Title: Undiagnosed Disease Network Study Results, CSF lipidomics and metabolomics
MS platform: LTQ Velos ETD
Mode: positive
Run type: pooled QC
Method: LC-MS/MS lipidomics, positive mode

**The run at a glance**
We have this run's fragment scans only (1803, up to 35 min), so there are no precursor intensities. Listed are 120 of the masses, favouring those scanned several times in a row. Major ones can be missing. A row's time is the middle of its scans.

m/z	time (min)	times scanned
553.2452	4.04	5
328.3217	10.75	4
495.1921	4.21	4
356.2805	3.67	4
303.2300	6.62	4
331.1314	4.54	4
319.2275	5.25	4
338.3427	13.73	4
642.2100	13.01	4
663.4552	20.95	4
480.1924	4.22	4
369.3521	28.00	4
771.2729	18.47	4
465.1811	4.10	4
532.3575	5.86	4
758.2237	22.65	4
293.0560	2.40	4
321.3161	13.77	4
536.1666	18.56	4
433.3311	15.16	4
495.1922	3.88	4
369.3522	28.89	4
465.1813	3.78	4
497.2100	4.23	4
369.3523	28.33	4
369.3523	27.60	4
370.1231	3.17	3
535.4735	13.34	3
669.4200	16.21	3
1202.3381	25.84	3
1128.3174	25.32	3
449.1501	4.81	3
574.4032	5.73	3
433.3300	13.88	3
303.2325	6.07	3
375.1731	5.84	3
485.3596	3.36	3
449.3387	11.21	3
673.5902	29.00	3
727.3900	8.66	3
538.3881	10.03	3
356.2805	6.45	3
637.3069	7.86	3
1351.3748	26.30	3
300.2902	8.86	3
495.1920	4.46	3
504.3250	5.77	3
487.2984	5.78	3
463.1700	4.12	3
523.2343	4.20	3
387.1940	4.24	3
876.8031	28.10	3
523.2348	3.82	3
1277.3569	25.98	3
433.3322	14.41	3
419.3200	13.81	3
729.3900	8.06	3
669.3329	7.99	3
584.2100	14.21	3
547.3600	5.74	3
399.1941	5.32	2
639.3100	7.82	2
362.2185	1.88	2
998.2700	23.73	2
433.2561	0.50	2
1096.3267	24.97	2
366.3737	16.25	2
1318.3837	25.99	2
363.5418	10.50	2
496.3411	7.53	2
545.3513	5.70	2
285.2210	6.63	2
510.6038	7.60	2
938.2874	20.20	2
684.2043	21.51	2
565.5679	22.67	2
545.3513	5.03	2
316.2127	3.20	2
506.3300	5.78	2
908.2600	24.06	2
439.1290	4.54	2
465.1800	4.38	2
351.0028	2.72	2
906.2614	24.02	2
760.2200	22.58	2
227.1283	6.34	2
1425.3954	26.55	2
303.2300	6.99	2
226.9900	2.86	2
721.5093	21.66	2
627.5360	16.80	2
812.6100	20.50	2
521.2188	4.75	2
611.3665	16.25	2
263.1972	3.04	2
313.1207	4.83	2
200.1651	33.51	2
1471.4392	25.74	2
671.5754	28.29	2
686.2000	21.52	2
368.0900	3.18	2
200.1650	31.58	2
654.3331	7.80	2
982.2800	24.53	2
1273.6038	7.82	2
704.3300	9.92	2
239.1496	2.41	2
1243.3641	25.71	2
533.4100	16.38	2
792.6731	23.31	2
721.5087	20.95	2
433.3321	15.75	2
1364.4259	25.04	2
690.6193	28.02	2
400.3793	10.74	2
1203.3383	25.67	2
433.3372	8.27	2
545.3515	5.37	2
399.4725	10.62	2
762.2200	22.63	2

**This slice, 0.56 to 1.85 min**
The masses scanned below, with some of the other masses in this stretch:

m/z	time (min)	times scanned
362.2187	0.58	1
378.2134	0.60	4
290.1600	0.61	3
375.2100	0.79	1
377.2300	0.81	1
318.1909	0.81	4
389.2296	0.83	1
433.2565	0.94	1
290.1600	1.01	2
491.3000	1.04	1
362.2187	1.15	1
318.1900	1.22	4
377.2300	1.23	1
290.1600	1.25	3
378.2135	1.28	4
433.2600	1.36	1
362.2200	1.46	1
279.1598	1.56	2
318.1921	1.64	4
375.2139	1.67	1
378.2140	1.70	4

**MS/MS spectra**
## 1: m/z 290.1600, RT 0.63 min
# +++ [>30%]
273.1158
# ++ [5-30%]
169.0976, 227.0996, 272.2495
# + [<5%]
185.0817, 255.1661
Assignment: Ion formula C13H24NO6+; adduct and structure open. This scan alone may not settle the call. Much of the strong signal is not assigned to this ion.

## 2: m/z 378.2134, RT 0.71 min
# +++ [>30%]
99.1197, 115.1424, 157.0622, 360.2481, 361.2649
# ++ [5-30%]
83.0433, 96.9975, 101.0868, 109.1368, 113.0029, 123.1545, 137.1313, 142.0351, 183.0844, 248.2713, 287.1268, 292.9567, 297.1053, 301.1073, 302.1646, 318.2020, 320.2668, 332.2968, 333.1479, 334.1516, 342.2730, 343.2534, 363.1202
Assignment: Ion formula probably C17H32NO8+. This scan alone may not settle the call.

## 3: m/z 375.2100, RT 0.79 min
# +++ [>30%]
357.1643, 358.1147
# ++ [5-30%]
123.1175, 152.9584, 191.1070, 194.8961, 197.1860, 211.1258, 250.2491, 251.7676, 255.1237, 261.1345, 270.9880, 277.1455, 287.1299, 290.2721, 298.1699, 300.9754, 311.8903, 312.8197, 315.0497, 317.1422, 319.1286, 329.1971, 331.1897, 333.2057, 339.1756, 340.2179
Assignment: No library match. Formula: undetermined. By mass alone: 123.1175 C9H15+.

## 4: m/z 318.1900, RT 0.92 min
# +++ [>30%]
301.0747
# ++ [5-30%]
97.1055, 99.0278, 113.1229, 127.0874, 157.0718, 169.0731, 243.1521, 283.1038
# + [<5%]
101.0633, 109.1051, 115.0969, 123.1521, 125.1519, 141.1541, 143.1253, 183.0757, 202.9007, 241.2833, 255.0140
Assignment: Ion formula C15H28NO6+; adduct and structure open. This scan alone may not settle the call. Much of the strong signal is not assigned to this ion.

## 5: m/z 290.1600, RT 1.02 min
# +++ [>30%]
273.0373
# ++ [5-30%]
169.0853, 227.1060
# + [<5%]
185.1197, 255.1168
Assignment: Ion formula C13H24NO6+; adduct and structure open. This scan alone may not settle the call. Much of the strong signal is not assigned to this ion.

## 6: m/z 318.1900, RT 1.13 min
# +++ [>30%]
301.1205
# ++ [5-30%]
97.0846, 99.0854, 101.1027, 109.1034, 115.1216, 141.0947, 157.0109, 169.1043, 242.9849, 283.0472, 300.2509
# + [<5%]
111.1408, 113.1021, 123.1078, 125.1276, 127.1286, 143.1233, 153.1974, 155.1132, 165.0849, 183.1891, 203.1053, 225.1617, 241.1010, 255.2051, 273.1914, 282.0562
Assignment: Ion formula C15H28NO6+; adduct and structure open. This scan alone may not settle the call. Much of the strong signal is not assigned to this ion.

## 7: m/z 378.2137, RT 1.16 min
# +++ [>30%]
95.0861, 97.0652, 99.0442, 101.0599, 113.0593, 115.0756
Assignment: Ion formula probably C17H32NO8+. This scan alone may not settle the call.
Peaks: 95.0861: C7H11+ | 97.0652: C6H9O+ | 99.0442: C5H7O2+ | 101.0599: C5H9O2+ | 113.0593: C6H9O2+ | 115.0756: C6H11O2+

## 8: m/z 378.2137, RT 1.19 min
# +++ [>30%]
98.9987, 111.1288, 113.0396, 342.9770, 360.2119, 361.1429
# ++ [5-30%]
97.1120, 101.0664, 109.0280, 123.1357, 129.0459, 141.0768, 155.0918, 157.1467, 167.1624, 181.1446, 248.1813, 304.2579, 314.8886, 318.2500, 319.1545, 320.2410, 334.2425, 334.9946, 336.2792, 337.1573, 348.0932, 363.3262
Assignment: Ion formula probably C17H32NO8+. This scan alone may not settle the call.

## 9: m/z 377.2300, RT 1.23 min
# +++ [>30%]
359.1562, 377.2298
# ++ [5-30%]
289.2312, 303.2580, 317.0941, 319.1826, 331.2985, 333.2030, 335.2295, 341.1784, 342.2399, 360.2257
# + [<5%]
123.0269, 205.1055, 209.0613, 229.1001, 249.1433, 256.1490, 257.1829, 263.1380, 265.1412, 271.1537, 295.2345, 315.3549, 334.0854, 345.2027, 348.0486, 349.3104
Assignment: Ion formula probably C20H34NaO5+.

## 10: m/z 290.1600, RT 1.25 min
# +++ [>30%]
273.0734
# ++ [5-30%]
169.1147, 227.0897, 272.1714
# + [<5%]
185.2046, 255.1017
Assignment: Ion formula C13H24NO6+; adduct and structure open. This scan alone may not settle the call. Much of the strong signal is not assigned to this ion.

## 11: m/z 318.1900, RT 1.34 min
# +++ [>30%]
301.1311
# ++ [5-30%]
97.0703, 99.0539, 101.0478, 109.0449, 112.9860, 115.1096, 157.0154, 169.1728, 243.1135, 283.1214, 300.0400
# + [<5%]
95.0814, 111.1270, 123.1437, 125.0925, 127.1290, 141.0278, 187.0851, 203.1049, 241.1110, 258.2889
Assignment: Ion formula C15H28NO6+; adduct and structure open. This scan alone may not settle the call. Much of the strong signal is not assigned to this ion.

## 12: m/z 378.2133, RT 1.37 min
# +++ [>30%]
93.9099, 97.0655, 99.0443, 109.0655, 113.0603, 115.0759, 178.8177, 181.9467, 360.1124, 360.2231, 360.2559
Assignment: Ion formula probably C17H32NO8+. This scan alone may not settle the call.
Peaks: 97.0655: C6H9O+ | 99.0443: C5H7O2+ | 109.0655: C7H9O+ | 113.0603: C6H9O2+ | 115.0759: C6H11O2+

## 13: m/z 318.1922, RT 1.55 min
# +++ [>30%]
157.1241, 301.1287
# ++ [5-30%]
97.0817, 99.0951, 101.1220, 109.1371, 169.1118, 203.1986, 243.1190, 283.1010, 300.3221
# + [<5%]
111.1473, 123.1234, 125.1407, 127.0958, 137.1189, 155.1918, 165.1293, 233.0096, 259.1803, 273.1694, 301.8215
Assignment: Ion formula C15H28NO6+; adduct and structure open. This scan alone may not settle the call. Much of the strong signal is not assigned to this ion.

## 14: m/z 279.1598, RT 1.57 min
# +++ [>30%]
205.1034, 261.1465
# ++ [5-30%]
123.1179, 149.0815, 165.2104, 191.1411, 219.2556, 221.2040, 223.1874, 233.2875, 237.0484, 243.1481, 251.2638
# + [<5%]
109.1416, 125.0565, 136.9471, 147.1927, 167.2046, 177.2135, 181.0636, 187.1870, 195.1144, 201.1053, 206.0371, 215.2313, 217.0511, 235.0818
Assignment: Ion formula probably C16H23O4+.

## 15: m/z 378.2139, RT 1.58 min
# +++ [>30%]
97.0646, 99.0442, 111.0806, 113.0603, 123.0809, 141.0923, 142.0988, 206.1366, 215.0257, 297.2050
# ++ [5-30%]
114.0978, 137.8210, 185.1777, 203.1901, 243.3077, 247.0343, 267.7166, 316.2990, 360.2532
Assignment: Ion formula probably C17H32NO8+. This scan alone may not settle the call.
Peaks: 97.0646: C6H9O+ | 99.0442: C5H7O2+ | 111.0806: C7H11O+ | 113.0603: C6H9O2+ | 123.0809: C8H11O+ | 141.0923: C8H13O2+

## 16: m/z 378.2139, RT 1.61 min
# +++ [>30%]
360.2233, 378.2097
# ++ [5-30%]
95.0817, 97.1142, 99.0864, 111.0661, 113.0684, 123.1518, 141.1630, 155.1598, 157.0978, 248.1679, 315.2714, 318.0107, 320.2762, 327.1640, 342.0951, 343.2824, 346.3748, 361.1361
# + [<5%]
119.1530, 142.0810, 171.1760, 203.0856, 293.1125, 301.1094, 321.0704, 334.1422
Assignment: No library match. Formula: undetermined. By mass alone: 171.1760 C11H23O+, 141.1630 C10H21+, 111.0661 C4H7N4+.

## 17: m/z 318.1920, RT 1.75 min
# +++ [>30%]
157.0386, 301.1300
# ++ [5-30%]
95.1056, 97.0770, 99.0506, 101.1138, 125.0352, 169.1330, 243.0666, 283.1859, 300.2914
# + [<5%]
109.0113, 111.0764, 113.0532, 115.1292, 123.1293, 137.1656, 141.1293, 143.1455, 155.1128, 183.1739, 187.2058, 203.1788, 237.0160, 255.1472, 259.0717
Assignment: Ion formula C15H28NO6+; adduct and structure open. This scan alone may not settle the call. Much of the strong signal is not assigned to this ion.

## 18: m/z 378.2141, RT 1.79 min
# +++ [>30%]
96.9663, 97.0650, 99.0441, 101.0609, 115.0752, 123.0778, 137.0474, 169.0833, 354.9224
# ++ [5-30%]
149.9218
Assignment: Ion formula probably C18H28N5O4+. This scan alone may not settle the call.
Peaks: 97.0650: C6H9O+ | 99.0441: C5H7O2+ | 101.0609: C5H9O2+ | 115.0752: C6H11O2+ | 123.0778: C3H11N2O3+

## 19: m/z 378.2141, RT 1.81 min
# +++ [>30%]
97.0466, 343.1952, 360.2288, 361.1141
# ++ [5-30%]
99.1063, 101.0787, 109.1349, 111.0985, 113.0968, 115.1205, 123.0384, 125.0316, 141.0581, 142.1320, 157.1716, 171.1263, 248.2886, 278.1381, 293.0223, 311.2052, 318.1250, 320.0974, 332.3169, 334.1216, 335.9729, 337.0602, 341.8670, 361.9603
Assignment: Ion formula probably C18H28N5O4+. This scan alone may not settle the call.

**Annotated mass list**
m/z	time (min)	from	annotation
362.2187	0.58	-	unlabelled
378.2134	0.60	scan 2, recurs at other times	tentatively C17H32NO8+ (perhaps background, or a peak's tail)
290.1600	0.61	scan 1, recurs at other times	probably C13H24NO6+ (the spectrum may be mixed) (perhaps background, or a peak's tail)
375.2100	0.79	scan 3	unlabelled
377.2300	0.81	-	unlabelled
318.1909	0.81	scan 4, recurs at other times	probably C15H28NO6+ (the spectrum may be mixed) (perhaps background, or a peak's tail)
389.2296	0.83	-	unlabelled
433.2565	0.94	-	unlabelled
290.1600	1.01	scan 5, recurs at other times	probably C13H24NO6+ (the spectrum may be mixed) (perhaps background, or a peak's tail)
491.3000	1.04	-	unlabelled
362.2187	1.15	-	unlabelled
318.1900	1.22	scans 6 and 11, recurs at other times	probably C15H28NO6+ (the spectrum may be mixed) (perhaps background, or a peak's tail)
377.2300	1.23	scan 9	tentatively C20H34NaO5+
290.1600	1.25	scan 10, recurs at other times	probably C13H24NO6+ (the spectrum may be mixed) (perhaps background, or a peak's tail)
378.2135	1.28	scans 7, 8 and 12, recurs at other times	tentatively C17H32NO8+ (perhaps background, or a peak's tail)
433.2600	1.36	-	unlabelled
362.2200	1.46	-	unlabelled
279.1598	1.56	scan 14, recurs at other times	tentatively C16H23O4+ (perhaps background, or a peak's tail)
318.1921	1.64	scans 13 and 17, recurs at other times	probably C15H28NO6+ (the spectrum may be mixed) (perhaps background, or a peak's tail)
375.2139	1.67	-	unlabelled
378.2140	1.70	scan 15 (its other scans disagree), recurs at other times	tentatively C17H32NO8+ (perhaps background, or a peak's tail)